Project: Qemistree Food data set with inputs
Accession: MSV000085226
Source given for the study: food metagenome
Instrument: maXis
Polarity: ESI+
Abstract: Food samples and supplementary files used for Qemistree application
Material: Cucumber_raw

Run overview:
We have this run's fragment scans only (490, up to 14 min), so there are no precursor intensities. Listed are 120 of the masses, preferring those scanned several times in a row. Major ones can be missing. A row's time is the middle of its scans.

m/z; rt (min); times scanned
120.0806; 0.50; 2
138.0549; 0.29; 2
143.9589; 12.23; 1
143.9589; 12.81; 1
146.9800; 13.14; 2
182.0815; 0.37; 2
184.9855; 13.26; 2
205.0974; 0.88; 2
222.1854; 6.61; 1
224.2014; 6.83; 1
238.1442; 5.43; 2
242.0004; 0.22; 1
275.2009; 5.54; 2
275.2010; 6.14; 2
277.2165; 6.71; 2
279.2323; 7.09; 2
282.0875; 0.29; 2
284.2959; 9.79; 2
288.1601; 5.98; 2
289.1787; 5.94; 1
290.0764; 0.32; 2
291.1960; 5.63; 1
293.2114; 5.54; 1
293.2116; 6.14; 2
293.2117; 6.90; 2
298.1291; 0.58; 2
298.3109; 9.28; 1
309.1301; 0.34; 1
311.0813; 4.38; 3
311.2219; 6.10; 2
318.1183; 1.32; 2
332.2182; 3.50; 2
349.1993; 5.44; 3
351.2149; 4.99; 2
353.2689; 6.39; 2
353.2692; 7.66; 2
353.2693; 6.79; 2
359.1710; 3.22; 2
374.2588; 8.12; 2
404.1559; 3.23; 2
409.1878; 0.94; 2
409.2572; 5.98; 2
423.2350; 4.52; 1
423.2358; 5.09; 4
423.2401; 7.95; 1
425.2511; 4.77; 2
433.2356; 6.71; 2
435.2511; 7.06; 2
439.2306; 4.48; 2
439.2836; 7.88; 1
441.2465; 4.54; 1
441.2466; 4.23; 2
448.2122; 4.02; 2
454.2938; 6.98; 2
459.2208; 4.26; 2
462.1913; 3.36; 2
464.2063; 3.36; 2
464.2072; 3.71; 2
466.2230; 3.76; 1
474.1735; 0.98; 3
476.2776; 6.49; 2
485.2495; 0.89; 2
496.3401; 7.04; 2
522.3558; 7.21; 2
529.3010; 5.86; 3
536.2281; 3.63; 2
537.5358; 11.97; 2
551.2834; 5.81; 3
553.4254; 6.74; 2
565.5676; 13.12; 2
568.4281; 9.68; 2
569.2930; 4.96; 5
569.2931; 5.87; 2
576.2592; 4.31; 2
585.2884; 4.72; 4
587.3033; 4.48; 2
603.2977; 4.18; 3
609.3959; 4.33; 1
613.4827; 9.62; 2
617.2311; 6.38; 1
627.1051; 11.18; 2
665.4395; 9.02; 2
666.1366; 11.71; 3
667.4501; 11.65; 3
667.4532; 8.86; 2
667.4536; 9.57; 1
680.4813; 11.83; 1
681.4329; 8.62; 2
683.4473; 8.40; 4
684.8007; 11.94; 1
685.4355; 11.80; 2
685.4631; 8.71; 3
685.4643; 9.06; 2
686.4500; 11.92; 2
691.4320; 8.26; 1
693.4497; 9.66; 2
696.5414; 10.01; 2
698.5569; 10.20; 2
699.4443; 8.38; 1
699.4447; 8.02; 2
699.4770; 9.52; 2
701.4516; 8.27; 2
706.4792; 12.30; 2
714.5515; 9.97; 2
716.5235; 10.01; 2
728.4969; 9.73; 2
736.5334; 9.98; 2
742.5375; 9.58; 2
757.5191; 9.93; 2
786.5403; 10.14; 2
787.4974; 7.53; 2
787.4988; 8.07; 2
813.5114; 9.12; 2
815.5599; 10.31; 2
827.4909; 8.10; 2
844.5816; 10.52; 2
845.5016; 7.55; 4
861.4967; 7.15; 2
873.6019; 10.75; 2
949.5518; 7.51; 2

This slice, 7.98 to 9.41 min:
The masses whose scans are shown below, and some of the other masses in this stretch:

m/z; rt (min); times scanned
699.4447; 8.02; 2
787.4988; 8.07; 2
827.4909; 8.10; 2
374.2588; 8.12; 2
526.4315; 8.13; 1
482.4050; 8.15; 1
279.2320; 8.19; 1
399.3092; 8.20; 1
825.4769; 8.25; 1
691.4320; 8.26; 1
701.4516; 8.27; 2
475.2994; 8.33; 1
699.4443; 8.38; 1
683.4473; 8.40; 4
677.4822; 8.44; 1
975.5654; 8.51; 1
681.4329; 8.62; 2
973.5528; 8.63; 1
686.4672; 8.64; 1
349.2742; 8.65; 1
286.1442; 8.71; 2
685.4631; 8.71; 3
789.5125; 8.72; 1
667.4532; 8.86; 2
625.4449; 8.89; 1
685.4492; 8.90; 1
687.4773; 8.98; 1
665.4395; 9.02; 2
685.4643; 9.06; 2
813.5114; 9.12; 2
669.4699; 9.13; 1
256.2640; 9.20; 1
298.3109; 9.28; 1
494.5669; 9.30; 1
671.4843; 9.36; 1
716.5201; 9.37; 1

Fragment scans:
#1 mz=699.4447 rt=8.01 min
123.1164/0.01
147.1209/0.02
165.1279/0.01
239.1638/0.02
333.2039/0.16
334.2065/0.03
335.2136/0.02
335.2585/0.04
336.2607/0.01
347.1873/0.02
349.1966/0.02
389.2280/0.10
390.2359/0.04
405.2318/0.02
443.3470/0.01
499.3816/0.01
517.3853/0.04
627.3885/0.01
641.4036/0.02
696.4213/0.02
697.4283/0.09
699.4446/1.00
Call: Small ions: 165.1279 C11H17O+, 123.1164 C9H15+.

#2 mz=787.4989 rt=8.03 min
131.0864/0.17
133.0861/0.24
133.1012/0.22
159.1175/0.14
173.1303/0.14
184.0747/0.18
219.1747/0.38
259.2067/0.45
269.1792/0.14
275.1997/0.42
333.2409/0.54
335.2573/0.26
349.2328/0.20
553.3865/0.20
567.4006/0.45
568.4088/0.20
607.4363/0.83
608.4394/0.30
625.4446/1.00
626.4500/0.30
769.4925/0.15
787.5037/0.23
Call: Precursor loses C6H10O5 to 625.4446, C6H12O6 to 607.4363. Small ions: 159.1175 C12H15+, 133.1012 C10H13+, 133.0861 C6H13O3+. Commonly read as 133.0861 (polyethylene glycol unit), though other structures fit.

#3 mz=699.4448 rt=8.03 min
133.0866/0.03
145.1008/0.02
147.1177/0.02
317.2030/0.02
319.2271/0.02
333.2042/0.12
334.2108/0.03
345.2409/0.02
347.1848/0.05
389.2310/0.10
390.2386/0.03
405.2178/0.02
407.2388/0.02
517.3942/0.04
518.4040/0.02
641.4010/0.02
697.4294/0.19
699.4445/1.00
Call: Small ions: 145.1008 C11H13+, 133.0866 C6H13O3+. Commonly read as 133.0866 (polyethylene glycol unit), though other structures fit.

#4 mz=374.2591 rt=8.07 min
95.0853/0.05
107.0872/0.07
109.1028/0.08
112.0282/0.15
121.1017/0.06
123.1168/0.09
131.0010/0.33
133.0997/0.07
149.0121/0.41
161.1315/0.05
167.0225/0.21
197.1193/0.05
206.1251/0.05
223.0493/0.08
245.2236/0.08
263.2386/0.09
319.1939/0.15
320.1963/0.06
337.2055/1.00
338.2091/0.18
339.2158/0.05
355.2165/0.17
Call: Small ions: 123.1168 C9H15+, 121.1017 C9H13+.

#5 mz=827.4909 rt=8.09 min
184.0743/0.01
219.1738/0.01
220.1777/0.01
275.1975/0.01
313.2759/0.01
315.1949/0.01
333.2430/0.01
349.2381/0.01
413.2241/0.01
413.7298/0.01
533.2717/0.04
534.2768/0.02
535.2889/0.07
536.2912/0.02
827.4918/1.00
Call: Tentative composition C45H72NaO12+. (p = 0.70).
Possible structures for C45H72O12 [M+Na]+ (probability):
- CCC=CCC1C(=O)C=CC1CCCCCCCC(=O)OCC(COC1OC(CO)C(O)C(O)C1O)OC(=O)CCCCCCCC1C=CC(=O)C1CCCCC (in silico), p=13%
- none of these, p=87%
Peaks:
- 827.4918: C45H72NaO12+ precursor
- 349.2381: C21H33O4+
- 333.2430: C21H33O3+
- 315.1949: C20H27O3+
- 275.1975: C16H28NaO2+
- 219.1738: C15H23O+

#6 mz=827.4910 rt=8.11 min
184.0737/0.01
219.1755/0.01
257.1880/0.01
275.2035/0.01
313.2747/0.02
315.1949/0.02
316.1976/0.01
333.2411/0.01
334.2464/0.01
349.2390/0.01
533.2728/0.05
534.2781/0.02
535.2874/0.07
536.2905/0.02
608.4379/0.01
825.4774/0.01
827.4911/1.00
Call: Tentative composition C45H72NaO12+. (p = 0.70).
Possible structures for C45H72O12 [M+Na]+ (probability):
- CCC=CCC1C(=O)C=CC1CCCCCCCC(=O)OCC(COC1OC(CO)C(O)C(O)C1O)OC(=O)CCCCCCCC1C=CC(=O)C1CCCCC (in silico), p=13%
- none of these, p=87%
Peaks:
- 827.4911: C45H72NaO12+ precursor
- 608.4379: C37H61NaO5+•
- 349.2390: C21H33O4+
- 315.1949: C20H27O3+
- 313.2747: C19H37O3+
- 257.1880: C16H26NaO+

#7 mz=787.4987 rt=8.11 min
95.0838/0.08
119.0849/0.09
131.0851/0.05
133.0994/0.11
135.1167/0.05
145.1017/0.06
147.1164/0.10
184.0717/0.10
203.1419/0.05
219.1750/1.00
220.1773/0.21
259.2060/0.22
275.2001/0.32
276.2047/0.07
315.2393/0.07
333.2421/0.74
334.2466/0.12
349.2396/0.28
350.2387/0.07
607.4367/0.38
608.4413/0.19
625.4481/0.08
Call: Precursor loses C6H12O6 to 607.4367. Small ions: 147.1164 C11H15+, 145.1017 C11H13+, 135.1167 C10H15+, 119.0849 C9H11+.

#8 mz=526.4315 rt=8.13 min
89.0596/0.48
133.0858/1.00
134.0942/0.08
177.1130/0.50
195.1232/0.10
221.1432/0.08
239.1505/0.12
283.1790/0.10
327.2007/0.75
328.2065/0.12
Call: C27H60NO8+; most likely C27H56O8 as [M+NH4]+. No structure assigned. (p = 0.97). Likely class: Organooxygen compounds.
Possible structures for C27H56O8 [M+NH4]+ (probability):
- CCCCCCCCCCCCCOCCOCCOCCOCCOCCOCCOCCO, p=19%
- CCCCCCCCCCCC(C)OCCOCCOCCOCCOCCOCCOCCO (in silico), p=10%
- none of these, p=71%
Peaks:
- 327.2007: C14H31O8+
- 239.1505: C13H21NO3+•
- 195.1232: C8H19O5+

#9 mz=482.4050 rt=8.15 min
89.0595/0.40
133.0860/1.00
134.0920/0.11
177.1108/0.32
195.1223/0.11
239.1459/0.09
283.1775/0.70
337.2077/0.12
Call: Tentative composition C25H56NO7+. This spectrum alone may not be enough to confirm it. (p = 0.59).
Possible structures for C25H52O7 [M+NH4]+ (probability):
- CCCCCCCCCCCCCOCCOCCOCCOCCOCCOCCO, p=14%
- CCCCCCCCCCCC(C)OCCOCCOCCOCCOCCOCCO (in silico), p=3%
- none of these, p=83%
Peaks:
- 195.1223: C8H19O5+

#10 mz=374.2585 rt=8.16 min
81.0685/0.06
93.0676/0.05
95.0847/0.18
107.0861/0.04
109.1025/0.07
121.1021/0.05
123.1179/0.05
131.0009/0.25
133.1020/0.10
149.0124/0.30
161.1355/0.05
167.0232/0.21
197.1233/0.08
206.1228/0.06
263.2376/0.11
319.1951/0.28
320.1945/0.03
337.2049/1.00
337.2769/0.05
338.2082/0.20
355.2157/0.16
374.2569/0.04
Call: Small ions: 133.1020 C10H13+, 95.0847 C7H11+.

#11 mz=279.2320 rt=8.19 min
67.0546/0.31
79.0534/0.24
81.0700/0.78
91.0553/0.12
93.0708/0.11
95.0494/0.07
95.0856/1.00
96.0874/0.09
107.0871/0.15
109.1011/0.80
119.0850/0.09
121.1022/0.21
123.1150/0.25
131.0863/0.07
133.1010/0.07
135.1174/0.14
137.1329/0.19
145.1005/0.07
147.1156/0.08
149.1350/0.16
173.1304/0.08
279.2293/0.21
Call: Likely the lipid FA 18:3 (C18H30O2, [M+H]+). (p = 0.81).
Peaks:
- 279.2293: C18H31O2+ precursor
- 145.1005: C11H13+
- 137.1329: C10H17+
- 135.1174: C10H15+
- 133.1010: C10H13+
- 131.0863: C10H11+
- 119.0850: C9H11+
- 109.1011: C8H13+
- 95.0856: C7H11+
- 95.0494: C6H7O+
- 93.0708: C7H9+
- 81.0700: C6H9+
- 79.0534: C6H7+
- 67.0546: C5H7+

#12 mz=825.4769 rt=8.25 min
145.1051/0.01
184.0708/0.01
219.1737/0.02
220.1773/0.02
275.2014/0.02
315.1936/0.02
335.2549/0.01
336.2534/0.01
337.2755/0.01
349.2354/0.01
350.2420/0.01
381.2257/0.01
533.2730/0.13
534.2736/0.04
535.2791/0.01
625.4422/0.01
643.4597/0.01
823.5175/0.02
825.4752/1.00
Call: Tentatively arabidopside B, CCC=CCC1C(=O)C=CC1CCCCCCCC(=O)OCC(COC1OC(CO)C(O)C(O)C1O)OC(=O)CCCCCCCC1C=CC(=O)C1CC=CCC or a related isomer (C45H70O12, [M+Na]+). (p = 0.57). Likely class: Fatty Acyls.
Peaks:
- 825.4752: C45H70NaO12+ precursor
- 625.4422: C37H62NaO6+
- 335.2549: C19H36NaO3+
- 315.1936: C18H28NaO3+
- 275.2014: C18H27O2+
- 219.1737: C15H23O+

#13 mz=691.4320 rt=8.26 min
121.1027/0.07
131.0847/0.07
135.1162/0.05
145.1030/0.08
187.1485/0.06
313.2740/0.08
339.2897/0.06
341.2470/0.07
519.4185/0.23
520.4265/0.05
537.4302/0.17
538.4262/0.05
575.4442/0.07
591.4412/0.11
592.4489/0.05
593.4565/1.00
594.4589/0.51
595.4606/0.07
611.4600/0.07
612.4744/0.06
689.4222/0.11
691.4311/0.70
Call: Likely the lipid PA 34:4 (C37H65O8P, [M+Na]+). (p = 0.73).
Peaks:
- 691.4311: C37H65NaO8P+ precursor
- 594.4589: C37H63NaO4+•
- 593.4565: C37H62NaO4+
- 341.2470: C23H33O2+
- 339.2897: C21H39O3+
- 313.2740: C19H37O3+
- 187.1485: C14H19+
- 135.1162: C10H15+
- 131.0847: C10H11+

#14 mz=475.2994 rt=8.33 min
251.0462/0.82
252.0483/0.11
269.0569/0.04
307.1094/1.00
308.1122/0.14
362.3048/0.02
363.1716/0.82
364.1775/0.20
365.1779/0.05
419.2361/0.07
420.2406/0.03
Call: C28H44O4P+; most likely C28H43O4P as [M+H]+. No structure assigned. (p = 0.90). Likely class: Organic phosphoric acids and derivatives.
Peaks:
- 419.2361: C24H36O4P+
- 363.1716: C20H28O4P+
- 307.1094: C16H20O4P+
- 251.0462: C12H12O4P+

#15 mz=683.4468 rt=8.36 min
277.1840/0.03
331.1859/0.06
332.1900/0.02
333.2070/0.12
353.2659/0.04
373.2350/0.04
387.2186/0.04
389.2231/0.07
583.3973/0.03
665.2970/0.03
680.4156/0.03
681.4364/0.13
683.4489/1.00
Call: Tentative composition C39H64NaO8+. A better scan would help confirm this.

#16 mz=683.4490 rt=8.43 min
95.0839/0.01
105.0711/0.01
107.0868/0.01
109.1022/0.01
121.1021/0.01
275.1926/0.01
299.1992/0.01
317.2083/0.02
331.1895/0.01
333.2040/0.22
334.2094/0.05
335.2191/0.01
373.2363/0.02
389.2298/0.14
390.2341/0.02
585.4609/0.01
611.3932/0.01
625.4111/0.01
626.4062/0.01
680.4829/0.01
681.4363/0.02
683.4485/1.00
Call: C39H64NaO8+; most likely C39H64O8 as [M+Na]+. No structure assigned. (p = 0.87).
Peaks:
- 683.4485: C39H64NaO8+ precursor
- 389.2298: C21H34NaO5+
- 333.2040: C18H30NaO4+
- 317.2083: C18H30NaO3+

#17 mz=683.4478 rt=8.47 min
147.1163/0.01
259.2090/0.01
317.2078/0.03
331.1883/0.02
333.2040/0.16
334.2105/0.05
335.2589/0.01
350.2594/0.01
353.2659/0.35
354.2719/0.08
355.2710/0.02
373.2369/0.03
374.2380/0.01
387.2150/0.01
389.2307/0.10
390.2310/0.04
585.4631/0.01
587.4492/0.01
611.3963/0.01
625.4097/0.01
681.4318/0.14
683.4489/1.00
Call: C39H64NaO8+; most likely C39H64O8 as [M+Na]+. No structure assigned. (p = 0.82).
Peaks:
- 683.4489: C39H64NaO8+ precursor
- 373.2369: C23H33O4+
- 353.2659: C19H38NaO4+
- 333.2040: C18H30NaO4+
- 331.1883: C18H28NaO4+
- 317.2078: C18H30NaO3+

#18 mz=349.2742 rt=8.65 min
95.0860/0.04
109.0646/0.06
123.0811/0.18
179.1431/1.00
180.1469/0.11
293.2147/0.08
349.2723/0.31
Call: Tentatively 12,15-Epoxy-13,14-dimethyleicosa-10,12,14-trienoic acid, CCCCCc1oc(C=CCCCCCCCCC(=O)O)c(C)c1C or a related isomer (C22H36O3, [M+H]+). (p = 0.50).
Peaks:
- 349.2723: C22H37O3+ precursor
- 179.1431: C12H19O+
- 123.0811: C8H11O+
- 109.0646: C7H9O+
- 95.0860: C7H11+

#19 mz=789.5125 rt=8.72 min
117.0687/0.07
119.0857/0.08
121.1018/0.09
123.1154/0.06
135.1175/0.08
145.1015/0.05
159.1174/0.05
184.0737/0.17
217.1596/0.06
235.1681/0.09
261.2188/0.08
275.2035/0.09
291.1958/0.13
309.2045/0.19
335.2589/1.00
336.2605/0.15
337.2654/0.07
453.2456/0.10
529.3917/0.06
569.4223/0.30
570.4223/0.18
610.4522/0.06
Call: Small ions: 159.1174 C12H15+, 145.1015 C11H13+, 135.1175 C10H15+, 121.1018 C9H13+, 119.0857 C9H11+.

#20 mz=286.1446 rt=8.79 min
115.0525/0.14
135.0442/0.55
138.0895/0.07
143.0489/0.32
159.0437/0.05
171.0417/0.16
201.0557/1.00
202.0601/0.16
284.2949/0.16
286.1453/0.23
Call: Tentative composition C17H20NO3+. This spectrum alone may not be enough to confirm it.

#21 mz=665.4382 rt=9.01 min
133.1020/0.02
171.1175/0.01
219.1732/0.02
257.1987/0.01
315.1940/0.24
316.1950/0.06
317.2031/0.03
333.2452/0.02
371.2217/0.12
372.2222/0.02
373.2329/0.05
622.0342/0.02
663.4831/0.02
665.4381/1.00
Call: Small ions: 171.1175 C13H15+, 133.1020 C10H13+. Ranked ion formulas (unconfirmed): C36H61N2O9+ 0.16.

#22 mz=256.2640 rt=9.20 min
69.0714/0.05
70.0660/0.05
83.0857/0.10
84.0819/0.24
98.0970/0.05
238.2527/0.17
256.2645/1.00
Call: C16H34NO+; most likely C16H33NO as [M+H]+. No structure assigned. (p = 0.98).
Peaks:
- 256.2645: C16H34NO+ precursor
- 238.2527: C16H32N+
- 98.0970: C6H12N+
- 83.0857: C6H11+
- 70.0660: C4H8N+

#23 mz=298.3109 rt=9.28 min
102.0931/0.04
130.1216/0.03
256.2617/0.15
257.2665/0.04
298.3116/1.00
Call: Composition C19H40NO+; not identified further.

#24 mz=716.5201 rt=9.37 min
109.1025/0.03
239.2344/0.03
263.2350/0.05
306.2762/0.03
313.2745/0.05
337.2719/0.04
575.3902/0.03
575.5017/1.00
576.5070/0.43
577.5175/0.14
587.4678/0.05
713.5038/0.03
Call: Fragments are those of a phosphatidylethanolamine. Mass fits PE 34:2, C39H74NO8P, as [M+H]+.
Peaks:
- 587.4678: C37H63O5+
- 577.5175: C37H69O4+
- 575.5017: C37H67O4+
- 337.2719: C21H37O3+
- 313.2745: C19H37O3+

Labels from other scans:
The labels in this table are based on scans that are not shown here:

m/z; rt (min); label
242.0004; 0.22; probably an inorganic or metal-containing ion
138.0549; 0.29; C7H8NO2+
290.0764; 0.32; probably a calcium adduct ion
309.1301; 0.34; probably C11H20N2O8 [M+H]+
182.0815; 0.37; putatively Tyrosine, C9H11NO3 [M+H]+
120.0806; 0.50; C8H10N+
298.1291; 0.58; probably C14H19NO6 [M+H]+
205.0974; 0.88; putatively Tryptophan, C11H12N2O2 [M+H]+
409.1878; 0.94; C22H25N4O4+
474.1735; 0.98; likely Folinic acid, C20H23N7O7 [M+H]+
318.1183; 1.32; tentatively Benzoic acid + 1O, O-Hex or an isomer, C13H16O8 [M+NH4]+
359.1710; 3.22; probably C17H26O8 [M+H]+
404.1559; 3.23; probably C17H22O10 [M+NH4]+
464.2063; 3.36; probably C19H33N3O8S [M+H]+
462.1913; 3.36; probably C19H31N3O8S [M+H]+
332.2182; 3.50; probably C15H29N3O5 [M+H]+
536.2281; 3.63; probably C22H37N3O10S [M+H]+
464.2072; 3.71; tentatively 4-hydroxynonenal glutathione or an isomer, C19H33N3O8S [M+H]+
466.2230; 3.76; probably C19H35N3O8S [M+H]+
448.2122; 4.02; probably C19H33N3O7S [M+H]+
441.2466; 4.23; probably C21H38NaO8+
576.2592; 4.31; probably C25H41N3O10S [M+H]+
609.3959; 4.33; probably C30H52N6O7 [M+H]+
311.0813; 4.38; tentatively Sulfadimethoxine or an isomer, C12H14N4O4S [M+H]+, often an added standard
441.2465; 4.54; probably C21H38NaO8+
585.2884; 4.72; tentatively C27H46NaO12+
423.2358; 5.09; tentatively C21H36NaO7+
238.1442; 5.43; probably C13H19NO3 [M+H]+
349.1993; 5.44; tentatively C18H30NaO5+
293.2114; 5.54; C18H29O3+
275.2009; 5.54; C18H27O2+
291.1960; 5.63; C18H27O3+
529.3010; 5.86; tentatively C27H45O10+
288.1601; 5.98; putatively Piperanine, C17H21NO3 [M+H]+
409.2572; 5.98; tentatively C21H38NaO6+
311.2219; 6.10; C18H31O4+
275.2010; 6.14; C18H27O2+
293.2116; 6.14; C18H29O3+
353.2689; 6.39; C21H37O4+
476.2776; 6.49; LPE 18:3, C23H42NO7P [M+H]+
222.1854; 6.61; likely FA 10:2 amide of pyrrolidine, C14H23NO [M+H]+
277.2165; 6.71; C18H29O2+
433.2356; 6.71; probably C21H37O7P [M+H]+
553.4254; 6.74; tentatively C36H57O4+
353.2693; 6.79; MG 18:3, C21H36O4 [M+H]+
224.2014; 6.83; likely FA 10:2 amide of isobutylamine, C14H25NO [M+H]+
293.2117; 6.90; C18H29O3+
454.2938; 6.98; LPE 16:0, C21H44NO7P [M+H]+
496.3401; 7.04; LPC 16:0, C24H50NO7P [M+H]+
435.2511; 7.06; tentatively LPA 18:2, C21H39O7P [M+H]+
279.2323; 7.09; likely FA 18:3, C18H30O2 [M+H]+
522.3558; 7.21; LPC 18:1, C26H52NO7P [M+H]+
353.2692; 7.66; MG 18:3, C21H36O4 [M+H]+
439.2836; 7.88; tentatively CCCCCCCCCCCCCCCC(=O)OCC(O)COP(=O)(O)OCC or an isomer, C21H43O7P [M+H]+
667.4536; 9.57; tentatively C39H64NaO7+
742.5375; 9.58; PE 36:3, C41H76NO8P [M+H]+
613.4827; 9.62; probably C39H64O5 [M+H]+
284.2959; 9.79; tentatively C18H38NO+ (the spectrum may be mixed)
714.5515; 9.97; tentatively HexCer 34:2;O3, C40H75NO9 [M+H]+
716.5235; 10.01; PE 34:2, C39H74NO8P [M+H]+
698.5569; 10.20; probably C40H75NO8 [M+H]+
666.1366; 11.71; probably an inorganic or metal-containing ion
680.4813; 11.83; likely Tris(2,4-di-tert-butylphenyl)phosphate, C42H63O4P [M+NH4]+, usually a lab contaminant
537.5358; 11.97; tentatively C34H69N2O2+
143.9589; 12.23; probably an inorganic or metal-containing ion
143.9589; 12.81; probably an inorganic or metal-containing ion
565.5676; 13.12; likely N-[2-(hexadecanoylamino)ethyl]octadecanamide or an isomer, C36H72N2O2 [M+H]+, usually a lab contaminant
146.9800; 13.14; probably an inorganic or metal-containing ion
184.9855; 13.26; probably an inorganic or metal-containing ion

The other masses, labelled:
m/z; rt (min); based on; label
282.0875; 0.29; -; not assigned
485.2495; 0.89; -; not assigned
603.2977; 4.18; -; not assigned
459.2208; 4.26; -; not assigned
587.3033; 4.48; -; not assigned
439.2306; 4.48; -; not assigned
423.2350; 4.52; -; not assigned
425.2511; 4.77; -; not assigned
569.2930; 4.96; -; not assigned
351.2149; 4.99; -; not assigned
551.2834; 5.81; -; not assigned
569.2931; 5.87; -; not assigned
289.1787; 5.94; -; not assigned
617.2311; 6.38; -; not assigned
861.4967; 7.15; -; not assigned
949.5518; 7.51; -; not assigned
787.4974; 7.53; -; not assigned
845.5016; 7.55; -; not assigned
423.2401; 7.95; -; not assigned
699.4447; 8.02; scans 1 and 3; not assigned
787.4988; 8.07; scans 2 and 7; not assigned
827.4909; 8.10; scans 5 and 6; tentatively C45H72NaO12+
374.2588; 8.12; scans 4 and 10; not assigned
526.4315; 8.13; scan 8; probably C27H56O8 [M+NH4]+
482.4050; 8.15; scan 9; tentatively C25H56NO7+
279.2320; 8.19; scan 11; likely FA 18:3, C18H30O2 [M+H]+
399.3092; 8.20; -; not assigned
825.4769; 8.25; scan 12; tentatively arabidopside B or an isomer, C45H70O12 [M+Na]+
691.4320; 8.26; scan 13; likely PA 34:4, C37H65O8P [M+Na]+
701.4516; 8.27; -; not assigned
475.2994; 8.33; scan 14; probably C28H43O4P [M+H]+
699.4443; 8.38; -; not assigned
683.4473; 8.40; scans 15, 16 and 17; probably C39H64O8 [M+Na]+
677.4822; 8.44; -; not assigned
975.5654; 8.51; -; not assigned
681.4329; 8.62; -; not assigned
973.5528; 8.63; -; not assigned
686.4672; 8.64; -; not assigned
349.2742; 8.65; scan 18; tentatively 12,15-Epoxy-13,14-dimethyleicosa-10,12,14-trienoic acid or an isomer, C22H36O3 [M+H]+
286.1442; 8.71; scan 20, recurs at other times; tentatively C17H20NO3+ (perhaps background, or a peak's tail)
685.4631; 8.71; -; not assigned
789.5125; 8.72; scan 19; not assigned
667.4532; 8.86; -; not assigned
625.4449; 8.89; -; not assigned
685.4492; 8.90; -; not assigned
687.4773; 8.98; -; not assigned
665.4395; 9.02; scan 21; not assigned
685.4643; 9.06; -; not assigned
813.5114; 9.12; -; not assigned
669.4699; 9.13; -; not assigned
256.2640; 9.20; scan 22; probably C16H33NO [M+H]+
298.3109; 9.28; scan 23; probably C19H40NO+
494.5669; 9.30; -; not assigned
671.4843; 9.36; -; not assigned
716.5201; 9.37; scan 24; PE 34:2, C39H74NO8P [M+H]+
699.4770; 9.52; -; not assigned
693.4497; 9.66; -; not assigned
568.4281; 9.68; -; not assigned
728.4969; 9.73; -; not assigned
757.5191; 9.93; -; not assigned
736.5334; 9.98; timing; probably [M+Na]+ of the molecule that gives 714.5515 (tentatively HexCer 34:2;O3)
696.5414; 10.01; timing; probably [M+H-H2O]+ of the molecule that gives 714.5515 (tentatively HexCer 34:2;O3)
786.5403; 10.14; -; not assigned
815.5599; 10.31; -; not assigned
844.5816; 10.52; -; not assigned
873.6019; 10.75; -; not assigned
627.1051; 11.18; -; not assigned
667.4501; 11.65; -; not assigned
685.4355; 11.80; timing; probably [M+Na]+ of the molecule that gives 680.4813 (likely Tris(2,4-di-tert-butylphenyl)phosphate), usually a lab contaminant
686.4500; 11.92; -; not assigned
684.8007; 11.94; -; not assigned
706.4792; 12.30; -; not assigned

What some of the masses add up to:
- At 9.97 min, 3 masses probably come from one molecule, tentatively HexCer 34:2;O3 (C40H75NO9): 714.5515 [M+H]+, 736.5334 [M+Na]+ and 696.5414 [M+H-H2O]+.
- At 11.83 min, 2 masses probably come from one molecule, likely Tris(2,4-di-tert-butylphenyl)phosphate (C42H63O4P), usually a lab contaminant: 680.4813 [M+NH4]+ and 685.4355 [M+Na]+.